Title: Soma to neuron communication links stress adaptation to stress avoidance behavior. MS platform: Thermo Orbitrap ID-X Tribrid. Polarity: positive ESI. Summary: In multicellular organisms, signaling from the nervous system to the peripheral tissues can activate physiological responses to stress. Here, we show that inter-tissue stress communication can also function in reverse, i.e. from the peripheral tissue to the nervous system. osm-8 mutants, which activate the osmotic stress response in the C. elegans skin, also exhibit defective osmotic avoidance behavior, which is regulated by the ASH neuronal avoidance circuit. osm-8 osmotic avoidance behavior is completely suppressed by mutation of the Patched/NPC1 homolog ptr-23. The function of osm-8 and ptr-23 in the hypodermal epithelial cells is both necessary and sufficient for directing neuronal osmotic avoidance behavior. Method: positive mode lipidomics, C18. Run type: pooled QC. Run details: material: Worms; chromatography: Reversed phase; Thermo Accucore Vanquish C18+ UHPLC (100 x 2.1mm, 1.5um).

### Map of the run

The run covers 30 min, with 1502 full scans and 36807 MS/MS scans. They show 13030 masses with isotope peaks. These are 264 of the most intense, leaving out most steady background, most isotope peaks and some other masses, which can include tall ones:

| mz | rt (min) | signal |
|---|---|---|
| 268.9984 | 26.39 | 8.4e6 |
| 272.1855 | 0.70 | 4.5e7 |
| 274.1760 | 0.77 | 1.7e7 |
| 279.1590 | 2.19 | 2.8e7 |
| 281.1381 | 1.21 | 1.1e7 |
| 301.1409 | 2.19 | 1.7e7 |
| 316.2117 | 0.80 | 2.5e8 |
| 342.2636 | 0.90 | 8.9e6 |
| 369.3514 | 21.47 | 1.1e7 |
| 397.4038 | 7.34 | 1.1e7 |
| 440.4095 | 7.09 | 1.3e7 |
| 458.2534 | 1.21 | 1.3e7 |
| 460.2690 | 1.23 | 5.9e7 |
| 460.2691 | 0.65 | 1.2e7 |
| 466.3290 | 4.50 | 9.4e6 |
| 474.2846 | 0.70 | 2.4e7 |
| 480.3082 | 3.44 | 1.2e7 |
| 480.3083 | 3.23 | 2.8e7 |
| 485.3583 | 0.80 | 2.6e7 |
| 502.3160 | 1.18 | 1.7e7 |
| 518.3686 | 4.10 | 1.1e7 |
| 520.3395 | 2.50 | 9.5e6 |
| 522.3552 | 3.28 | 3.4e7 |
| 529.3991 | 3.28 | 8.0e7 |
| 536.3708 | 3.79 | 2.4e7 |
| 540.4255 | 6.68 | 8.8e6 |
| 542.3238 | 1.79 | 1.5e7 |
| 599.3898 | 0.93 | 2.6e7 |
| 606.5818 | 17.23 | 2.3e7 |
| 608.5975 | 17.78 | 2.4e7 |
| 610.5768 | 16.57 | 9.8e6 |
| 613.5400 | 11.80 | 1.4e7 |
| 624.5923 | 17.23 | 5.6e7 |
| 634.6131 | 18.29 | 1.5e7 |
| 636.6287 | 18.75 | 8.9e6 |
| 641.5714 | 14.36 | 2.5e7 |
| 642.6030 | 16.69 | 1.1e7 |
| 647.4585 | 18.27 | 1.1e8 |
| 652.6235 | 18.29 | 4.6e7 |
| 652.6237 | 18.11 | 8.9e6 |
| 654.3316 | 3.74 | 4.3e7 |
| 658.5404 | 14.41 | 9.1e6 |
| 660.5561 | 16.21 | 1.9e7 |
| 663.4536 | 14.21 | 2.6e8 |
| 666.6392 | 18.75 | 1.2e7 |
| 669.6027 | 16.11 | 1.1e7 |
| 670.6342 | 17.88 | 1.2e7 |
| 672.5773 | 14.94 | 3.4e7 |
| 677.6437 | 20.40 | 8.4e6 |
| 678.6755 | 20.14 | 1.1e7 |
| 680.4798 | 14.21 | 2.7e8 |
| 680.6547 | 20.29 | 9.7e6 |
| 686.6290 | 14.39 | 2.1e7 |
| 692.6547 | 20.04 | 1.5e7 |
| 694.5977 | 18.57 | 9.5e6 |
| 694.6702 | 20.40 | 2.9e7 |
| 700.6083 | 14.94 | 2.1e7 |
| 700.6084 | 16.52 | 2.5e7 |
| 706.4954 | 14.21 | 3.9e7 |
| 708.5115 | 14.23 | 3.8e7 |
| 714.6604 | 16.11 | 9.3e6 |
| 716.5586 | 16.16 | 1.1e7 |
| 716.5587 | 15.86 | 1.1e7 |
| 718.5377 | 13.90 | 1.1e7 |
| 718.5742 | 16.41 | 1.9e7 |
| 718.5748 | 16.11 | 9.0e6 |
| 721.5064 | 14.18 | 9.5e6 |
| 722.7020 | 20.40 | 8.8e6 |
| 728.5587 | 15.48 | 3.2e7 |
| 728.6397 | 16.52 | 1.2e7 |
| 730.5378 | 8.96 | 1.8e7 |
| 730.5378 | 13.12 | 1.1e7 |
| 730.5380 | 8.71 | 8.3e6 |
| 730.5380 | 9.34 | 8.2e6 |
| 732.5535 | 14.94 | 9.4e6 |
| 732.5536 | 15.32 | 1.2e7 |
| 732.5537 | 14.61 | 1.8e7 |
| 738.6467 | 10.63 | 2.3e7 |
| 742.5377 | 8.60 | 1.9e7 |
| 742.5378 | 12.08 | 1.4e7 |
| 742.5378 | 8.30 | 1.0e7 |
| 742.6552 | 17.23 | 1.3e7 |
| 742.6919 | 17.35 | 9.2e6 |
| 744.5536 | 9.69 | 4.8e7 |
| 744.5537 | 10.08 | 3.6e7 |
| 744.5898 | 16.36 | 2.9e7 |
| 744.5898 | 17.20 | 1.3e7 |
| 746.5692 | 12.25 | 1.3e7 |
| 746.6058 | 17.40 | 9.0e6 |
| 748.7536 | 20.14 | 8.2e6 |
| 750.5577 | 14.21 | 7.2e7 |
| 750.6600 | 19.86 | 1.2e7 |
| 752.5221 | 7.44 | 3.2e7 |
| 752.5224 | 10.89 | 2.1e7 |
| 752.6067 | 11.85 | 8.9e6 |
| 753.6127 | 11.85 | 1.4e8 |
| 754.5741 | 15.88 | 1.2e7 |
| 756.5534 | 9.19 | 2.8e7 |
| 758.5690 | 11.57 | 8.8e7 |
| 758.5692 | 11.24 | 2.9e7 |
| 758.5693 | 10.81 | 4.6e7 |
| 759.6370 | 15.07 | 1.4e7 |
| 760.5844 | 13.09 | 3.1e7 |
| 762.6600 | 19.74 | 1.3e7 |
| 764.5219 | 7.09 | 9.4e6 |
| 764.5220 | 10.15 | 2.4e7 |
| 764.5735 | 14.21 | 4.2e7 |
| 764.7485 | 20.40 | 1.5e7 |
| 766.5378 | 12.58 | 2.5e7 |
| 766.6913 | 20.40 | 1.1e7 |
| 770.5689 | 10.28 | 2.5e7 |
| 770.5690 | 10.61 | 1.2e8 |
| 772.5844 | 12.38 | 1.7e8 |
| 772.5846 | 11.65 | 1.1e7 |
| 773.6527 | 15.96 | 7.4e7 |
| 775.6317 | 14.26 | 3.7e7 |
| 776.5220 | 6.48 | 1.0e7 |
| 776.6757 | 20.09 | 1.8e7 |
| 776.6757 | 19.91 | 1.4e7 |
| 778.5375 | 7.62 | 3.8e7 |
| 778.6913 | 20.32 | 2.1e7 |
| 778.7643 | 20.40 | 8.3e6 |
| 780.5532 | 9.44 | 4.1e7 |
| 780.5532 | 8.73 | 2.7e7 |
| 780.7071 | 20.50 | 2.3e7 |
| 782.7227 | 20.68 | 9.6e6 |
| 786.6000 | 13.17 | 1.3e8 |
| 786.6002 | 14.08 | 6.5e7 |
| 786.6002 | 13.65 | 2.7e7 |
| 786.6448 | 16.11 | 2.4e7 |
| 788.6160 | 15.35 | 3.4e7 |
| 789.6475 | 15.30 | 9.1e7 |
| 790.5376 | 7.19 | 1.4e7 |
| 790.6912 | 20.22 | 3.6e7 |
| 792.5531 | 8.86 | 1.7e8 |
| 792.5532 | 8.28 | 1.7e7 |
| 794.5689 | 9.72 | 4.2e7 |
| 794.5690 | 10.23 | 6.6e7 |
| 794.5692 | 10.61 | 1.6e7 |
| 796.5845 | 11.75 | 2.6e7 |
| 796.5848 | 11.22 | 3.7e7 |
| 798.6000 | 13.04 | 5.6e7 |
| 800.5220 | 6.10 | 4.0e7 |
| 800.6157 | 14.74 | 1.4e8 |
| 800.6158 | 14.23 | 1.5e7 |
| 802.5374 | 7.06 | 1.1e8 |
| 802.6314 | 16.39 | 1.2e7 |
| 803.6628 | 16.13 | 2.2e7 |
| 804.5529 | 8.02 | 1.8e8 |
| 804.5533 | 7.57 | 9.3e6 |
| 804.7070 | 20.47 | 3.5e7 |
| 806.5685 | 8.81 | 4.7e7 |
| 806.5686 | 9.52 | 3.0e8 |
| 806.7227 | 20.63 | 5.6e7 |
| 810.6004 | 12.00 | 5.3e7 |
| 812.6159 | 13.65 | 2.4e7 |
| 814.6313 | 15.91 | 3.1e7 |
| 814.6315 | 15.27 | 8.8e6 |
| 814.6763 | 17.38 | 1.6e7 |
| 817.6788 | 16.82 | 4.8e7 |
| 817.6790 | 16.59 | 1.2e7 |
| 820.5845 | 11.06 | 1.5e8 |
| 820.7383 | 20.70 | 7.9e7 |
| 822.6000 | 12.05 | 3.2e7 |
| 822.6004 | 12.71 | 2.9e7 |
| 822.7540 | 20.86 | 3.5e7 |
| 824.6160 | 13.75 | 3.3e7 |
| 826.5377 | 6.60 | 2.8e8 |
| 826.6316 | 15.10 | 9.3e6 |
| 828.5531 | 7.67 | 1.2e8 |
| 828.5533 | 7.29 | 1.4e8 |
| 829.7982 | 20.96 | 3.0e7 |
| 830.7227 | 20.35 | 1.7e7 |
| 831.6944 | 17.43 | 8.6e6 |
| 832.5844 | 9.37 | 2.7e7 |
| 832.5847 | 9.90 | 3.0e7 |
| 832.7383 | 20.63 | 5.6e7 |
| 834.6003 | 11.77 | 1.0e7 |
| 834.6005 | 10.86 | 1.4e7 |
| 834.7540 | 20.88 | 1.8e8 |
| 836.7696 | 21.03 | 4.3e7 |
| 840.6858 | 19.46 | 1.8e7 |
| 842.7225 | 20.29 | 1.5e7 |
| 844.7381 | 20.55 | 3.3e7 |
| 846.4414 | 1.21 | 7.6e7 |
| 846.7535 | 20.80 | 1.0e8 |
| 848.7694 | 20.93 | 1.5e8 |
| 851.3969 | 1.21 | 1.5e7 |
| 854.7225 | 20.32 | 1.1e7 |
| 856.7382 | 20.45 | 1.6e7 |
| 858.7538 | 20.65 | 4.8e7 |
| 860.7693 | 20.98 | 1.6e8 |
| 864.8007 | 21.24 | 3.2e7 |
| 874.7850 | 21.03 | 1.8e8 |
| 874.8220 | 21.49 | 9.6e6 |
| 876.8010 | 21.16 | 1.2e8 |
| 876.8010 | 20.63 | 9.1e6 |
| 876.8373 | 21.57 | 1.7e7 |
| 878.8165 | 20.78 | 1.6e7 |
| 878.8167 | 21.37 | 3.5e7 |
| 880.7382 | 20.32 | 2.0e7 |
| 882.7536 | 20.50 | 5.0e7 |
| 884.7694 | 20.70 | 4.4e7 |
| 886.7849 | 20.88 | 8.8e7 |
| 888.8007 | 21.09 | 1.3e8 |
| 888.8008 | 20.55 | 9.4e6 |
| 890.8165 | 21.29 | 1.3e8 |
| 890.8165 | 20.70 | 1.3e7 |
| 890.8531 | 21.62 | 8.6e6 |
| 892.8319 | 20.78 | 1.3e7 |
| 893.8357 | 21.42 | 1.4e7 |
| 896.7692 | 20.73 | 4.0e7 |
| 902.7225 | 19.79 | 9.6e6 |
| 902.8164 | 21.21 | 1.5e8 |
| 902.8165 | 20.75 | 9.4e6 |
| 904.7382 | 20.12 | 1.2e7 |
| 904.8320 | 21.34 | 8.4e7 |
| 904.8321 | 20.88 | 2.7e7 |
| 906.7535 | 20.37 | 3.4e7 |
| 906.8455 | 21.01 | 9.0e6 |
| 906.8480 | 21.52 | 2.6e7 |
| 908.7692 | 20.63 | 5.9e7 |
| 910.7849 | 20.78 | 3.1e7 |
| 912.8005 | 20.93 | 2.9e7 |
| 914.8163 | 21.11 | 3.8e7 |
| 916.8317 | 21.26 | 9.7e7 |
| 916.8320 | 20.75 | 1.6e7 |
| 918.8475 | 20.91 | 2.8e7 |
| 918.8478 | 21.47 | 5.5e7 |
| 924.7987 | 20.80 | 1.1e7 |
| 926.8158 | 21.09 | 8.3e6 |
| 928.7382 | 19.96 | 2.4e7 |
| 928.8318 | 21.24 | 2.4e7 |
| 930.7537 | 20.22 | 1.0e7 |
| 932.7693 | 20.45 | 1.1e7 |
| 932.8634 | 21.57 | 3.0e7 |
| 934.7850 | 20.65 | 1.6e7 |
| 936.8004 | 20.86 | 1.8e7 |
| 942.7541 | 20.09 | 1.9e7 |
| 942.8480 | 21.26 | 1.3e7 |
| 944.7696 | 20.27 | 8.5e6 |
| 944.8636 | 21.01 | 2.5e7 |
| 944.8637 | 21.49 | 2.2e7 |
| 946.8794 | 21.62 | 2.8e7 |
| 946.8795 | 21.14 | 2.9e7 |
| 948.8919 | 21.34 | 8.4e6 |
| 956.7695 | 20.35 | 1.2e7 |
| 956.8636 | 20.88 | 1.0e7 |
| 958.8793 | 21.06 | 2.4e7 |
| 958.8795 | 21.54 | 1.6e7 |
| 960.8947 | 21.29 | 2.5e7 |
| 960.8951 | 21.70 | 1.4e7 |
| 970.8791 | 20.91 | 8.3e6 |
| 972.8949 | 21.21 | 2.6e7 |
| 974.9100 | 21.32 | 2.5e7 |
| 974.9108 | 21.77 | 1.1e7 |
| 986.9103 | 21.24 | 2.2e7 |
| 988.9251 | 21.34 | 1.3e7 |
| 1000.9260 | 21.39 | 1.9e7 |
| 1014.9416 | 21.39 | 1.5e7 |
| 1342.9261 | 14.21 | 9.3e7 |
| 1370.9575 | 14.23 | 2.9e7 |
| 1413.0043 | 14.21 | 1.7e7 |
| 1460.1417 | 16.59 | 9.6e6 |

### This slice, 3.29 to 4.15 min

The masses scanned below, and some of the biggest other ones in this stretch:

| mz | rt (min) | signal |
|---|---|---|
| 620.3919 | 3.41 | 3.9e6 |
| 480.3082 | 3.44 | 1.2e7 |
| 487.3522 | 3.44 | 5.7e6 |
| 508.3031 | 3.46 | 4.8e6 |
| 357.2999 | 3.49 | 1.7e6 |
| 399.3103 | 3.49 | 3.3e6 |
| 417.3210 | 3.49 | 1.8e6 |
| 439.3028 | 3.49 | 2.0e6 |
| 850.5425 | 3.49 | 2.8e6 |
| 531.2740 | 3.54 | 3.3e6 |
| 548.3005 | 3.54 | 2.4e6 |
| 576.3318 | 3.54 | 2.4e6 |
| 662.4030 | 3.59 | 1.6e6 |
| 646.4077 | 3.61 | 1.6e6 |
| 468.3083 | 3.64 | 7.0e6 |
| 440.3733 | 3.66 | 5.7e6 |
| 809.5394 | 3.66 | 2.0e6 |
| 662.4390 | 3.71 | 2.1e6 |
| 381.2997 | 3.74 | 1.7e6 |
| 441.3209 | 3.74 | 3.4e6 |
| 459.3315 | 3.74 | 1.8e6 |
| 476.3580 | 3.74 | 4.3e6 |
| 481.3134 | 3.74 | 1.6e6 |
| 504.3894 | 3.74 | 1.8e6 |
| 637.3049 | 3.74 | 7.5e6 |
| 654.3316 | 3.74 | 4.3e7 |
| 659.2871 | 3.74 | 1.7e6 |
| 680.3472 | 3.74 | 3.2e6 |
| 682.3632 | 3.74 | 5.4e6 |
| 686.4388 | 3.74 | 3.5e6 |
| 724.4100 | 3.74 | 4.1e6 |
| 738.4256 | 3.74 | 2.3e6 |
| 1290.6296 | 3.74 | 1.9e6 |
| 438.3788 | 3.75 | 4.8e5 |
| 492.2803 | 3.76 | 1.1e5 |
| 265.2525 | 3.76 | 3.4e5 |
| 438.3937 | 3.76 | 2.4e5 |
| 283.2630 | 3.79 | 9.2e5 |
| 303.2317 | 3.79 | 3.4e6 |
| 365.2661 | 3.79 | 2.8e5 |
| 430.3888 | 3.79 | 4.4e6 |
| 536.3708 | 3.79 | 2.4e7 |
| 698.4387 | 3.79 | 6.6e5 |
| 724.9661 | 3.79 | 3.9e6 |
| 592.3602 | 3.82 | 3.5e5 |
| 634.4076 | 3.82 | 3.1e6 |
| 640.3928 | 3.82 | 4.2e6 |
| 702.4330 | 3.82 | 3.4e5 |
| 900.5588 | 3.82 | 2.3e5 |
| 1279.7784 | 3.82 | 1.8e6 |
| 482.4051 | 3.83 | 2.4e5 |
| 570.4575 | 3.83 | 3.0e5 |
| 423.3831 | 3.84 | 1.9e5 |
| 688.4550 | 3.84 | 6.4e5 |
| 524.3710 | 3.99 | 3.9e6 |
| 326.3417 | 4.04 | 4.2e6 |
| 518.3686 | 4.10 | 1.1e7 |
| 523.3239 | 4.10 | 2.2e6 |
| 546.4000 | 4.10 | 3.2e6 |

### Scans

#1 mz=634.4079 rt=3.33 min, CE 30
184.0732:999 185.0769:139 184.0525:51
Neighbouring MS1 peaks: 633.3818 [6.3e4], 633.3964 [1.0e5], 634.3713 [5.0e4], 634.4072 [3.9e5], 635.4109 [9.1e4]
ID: Probably PS 26:0, C32H62NO10P, as [M+H-H2O]+. Estimated probability 0.71.

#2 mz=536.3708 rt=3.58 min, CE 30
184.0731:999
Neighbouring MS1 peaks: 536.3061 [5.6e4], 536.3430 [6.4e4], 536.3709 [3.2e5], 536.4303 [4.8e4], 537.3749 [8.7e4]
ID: lysophosphatidylcholine; LPC 19:1; C27H54NO7P; [M+H]+.

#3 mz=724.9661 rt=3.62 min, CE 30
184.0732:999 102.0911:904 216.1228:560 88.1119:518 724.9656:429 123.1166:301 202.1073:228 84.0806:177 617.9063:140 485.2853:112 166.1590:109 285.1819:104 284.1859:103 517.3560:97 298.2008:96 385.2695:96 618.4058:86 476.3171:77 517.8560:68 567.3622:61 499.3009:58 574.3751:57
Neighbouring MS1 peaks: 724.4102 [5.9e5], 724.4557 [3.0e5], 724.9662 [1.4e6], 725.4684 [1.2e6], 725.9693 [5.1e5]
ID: Likely multiply charged ion. Another ion of the same compound would help confirm this. Estimated probability 0.90. The spectrum may be mixed.

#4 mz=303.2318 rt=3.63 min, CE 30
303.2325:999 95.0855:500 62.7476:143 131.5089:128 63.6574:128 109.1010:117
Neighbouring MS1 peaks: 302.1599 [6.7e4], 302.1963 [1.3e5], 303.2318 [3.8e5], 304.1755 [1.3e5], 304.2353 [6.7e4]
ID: Ion formula C20H31O2+; adduct and structure open. This scan alone may not settle the call. Estimated probability 0.92.

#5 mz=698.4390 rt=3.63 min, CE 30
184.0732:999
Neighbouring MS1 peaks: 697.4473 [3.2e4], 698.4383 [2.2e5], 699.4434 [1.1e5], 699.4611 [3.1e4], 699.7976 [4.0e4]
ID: Candidate ion formulas, none certain: C37H65NO9P+ 0.87. The first would be C37H64NO9P as [M+H]+.

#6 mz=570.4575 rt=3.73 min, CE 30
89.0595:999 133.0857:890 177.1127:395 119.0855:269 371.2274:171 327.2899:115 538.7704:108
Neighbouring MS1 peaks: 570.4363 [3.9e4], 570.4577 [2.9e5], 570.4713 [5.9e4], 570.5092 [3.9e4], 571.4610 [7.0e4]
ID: Likely formula C29H60O9 ([M+NH4]+, ion C29H64NO9+). Estimated probability 0.93.
Possible structures for C29H60O9 [M+NH4]+ (probability):
CCCCCCCCCCCC(C)OCCOCCOCCOCCOCCOCCOCCOCCO 0.26
CCCCCCCCCCCCCOCCOCCOCCOCCOCCOCCOCCOCCO 0.14
CCCCCCCCCCC(CC)OCCOCCOCCOCCOCCOCCOCCOCCO (in silico) 0.04
CCCCCCC(CCCCCC)OCCOCCOCCOCCOCCOCCOCCOCCO (in silico) 0.03
other 0.53

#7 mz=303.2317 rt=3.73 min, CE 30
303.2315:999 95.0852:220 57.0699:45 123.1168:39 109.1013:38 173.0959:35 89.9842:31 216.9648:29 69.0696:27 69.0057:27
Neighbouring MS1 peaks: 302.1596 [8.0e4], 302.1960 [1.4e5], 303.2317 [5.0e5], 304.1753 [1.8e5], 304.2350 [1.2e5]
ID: Ion formula C20H31O2+; adduct and structure open. Estimated probability 0.98.

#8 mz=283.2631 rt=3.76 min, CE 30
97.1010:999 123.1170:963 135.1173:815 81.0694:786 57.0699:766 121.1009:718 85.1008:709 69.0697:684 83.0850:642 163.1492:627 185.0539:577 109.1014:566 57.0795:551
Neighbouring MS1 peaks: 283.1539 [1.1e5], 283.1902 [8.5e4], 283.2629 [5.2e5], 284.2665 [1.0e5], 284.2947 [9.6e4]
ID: Likely formula C18H34O2 ([M+H]+, ion C18H35O2+). Estimated probability 0.88.

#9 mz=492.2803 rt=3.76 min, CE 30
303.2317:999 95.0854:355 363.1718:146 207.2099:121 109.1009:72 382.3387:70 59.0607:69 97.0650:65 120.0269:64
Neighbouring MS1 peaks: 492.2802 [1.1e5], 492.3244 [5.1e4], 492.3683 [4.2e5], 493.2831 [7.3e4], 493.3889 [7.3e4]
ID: Fragments with one fitting formula: 109.1009 C8H13+, 97.0650 C6H9O+, 95.0854 C7H11+, 59.0607 C2H7N2+. The spectrum may be mixed.

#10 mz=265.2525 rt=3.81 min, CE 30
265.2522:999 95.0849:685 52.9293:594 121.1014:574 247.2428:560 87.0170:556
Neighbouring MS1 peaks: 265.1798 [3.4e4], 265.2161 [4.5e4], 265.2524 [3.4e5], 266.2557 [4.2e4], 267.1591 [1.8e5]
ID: Mass differences fit H2O to 247.2428. Ion formula C18H33O+; adduct and structure open.

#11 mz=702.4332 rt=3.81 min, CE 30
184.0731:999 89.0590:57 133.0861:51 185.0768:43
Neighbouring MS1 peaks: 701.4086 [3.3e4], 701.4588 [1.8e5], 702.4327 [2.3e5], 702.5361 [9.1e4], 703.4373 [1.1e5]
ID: Tentatively the lipid PS 30:3 (C36H64NO10P, [M+H]+). Estimated probability 0.54.

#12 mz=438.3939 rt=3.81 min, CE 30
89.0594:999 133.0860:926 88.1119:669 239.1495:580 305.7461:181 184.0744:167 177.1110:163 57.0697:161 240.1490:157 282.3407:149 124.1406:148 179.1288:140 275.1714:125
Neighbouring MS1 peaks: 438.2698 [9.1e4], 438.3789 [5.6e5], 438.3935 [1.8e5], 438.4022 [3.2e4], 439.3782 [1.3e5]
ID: Fragments with one fitting formula: 133.0860 C6H13O3+, 89.0594 C4H9O2+, 88.1119 C5H14N+, 57.0697 C4H9+. The spectrum may be mixed.

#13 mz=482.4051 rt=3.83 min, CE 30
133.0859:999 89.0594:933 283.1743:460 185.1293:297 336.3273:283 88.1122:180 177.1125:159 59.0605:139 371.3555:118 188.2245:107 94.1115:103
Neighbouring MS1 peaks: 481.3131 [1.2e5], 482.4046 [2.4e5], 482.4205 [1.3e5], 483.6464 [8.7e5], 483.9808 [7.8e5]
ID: Likely formula C25H52O7 ([M+NH4]+, ion C25H56NO7+). Estimated probability 0.90.
Possible structures for C25H52O7 [M+NH4]+ (probability):
CCCCCCCCCCCCCOCCOCCOCCOCCOCCOCCO 0.28
CCCCCCCCCCCC(C)OCCOCCOCCOCCOCCOCCO (in silico) 0.06
other 0.66

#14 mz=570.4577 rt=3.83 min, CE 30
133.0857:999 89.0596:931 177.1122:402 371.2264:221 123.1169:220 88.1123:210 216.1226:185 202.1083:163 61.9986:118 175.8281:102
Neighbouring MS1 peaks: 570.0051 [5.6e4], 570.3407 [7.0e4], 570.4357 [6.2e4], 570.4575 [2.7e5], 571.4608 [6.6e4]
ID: Ion formula C29H64NO9+; adduct and structure open. Estimated probability 0.97. Likely class: Organooxygen compounds.

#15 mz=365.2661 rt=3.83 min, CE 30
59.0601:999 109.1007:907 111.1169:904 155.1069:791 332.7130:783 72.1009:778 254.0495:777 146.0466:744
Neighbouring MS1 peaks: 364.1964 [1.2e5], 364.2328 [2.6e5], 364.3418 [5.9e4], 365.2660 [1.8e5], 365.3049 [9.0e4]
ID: Ion formula probably C20H38NaO4+. Another ion of the same compound would help confirm this. Some main peaks are unassigned, so the spectrum may be mixed.

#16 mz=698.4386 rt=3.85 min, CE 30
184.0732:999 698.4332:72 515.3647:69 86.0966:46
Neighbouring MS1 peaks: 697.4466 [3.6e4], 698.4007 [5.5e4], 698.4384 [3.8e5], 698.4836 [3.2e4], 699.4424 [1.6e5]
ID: Ion formula C35H66NNaO9P+; adduct and structure open. Estimated probability 0.95. Likely class: Glycerophospholipids. Another ion of the same compound would help confirm this.

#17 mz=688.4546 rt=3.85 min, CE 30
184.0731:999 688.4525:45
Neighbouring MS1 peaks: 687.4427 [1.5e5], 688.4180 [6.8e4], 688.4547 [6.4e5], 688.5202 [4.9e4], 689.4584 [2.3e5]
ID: Ion formula probably C36H67NO9P+. Estimated probability 0.79. Likely class: Glycerophospholipids.

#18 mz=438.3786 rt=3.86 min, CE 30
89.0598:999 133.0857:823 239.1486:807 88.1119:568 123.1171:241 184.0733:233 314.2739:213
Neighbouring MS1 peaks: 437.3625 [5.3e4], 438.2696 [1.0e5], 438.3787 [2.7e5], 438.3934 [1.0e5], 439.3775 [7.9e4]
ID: Ion formula C23H52NO6+; adduct and structure open. Estimated probability 0.97.

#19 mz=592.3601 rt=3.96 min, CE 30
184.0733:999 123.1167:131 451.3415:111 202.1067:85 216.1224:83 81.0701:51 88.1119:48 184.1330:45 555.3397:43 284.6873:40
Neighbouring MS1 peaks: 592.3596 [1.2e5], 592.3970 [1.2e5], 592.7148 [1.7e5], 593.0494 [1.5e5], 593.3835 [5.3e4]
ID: Fragments with one fitting formula: 123.1167 C9H15+, 81.0701 C6H9+. Candidate ion formulas, none certain: C29H55NO9P+ 0.69. The first would be C29H54NO9P as [M+H]+. The spectrum may be mixed.

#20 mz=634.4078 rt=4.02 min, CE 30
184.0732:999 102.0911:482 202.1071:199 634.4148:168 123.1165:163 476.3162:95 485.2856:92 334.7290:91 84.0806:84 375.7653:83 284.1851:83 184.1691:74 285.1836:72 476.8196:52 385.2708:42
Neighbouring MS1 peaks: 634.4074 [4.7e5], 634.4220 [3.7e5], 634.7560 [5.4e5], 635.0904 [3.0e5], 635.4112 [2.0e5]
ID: Likely formula C32H60NO9P ([M+H]+, ion C32H61NO9P+). Estimated probability 0.70. The spectrum may be mixed.

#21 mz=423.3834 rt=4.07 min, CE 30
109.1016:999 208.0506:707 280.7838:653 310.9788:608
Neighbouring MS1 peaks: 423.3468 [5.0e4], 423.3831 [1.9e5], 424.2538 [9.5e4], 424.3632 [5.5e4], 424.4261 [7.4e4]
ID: Ion formula probably C27H51O3+. This scan alone may not settle the call.

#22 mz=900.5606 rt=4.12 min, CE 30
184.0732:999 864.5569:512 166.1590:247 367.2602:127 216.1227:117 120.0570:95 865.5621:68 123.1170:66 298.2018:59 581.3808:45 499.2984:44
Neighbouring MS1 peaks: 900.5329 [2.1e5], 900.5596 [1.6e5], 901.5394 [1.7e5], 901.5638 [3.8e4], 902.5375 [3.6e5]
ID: Fragments with one fitting formula: 166.1590 C11H20N+, 123.1170 C9H15+. The spectrum may be mixed.

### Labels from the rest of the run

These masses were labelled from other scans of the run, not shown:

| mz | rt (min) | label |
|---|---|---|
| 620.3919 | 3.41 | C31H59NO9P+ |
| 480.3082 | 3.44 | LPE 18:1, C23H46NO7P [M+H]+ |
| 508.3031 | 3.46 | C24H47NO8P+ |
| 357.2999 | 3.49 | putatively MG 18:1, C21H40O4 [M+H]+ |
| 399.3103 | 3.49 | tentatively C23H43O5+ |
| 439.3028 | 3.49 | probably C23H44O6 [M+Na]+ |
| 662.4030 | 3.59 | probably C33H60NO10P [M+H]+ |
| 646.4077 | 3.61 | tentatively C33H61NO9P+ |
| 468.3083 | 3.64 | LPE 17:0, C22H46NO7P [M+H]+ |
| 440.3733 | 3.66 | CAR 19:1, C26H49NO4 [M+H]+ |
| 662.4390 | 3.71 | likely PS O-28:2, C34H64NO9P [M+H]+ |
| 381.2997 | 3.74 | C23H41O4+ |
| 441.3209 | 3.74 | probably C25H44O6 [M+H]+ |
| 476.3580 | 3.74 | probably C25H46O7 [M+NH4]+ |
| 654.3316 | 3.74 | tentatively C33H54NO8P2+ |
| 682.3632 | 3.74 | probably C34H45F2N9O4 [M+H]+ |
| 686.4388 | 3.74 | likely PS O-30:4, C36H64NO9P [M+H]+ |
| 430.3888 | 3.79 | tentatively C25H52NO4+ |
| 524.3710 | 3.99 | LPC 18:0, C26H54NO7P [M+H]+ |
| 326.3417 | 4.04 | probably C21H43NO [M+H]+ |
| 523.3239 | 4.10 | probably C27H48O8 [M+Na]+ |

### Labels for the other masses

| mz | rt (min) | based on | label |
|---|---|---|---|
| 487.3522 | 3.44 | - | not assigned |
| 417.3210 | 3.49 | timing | probably [M+H]+ of the molecule that gives 439.3028 (C23H44O6) |
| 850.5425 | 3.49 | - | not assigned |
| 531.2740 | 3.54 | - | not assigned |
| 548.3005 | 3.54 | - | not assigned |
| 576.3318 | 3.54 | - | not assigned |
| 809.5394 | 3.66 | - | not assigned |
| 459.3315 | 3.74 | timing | probably [M+H]+ of the molecule that gives 476.3580 (C25H46O7) |
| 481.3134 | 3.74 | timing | probably [M+Na]+ of the molecule that gives 476.3580 (C25H46O7) |
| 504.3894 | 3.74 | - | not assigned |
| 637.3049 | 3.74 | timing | probably [M+H]+ of the molecule that gives 654.3316 (tentatively C33H50O8P2) |
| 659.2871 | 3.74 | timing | probably [M+Na]+ of the molecule that gives 654.3316 (tentatively C33H50O8P2) |
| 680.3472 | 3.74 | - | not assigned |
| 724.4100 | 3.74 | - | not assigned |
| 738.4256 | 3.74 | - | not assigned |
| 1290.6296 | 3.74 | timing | probably [2M+NH4]+ of the molecule that gives 654.3316 (tentatively C33H50O8P2) |
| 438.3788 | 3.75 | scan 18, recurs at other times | C23H52NO6+ (perhaps background, or a peak's tail) |
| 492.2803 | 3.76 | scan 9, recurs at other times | not assigned (perhaps background, or a peak's tail) |
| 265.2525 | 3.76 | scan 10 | probably C18H33O+ |
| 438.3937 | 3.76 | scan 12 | not assigned |
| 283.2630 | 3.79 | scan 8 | probably C18H34O2 [M+H]+ |
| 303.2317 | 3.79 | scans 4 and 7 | probably C20H31O2+ |
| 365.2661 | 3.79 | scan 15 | tentatively C20H38NaO4+ (the spectrum may be mixed) |
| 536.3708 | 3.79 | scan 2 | LPC 19:1, C27H54NO7P [M+H]+ |
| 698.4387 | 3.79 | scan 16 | probably C35H66NNaO9P+ |
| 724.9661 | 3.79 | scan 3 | probably a multiply charged ion |
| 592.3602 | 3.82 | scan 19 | not assigned |
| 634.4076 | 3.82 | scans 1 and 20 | likely PS 26:0, C32H62NO10P [M+H-H2O]+ |
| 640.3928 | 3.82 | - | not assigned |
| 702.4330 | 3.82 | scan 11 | tentatively PS 30:3, C36H64NO10P [M+H]+ |
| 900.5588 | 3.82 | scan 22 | not assigned |
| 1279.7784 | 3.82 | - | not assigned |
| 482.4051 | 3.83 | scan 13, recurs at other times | probably C25H52O7 [M+NH4]+ (perhaps background, or a peak's tail) |
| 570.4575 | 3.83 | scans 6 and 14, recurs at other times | probably C29H60O9 [M+NH4]+ (perhaps background, or a peak's tail) |
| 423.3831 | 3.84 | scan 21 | tentatively C27H51O3+ |
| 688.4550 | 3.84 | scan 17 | tentatively C36H67NO9P+ |
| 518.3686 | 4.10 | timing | probably [M+NH4]+ of the molecule that gives 523.3239 (C27H48O8) |
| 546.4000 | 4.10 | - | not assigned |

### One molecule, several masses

- At 3.49 min, 2 masses probably come from one molecule, C23H44O6: 439.3028 [M+Na]+ and 417.3210 [M+H]+.
- At 3.74 min, 3 masses probably come from one molecule, C25H46O7: 476.3580 [M+NH4]+, 459.3315 [M+H]+ and 481.3134 [M+Na]+.
- At 3.74 min, 4 masses probably come from one molecule, C33H50O8P2: 654.3316 [M+NH4]+, 637.3049 [M+H]+, 659.2871 [M+Na]+ and 1290.6296 [2M+NH4]+.
- At 4.10 min, 2 masses probably come from one molecule, C27H48O8: 523.3239 [M+Na]+ and 518.3686 [M+NH4]+.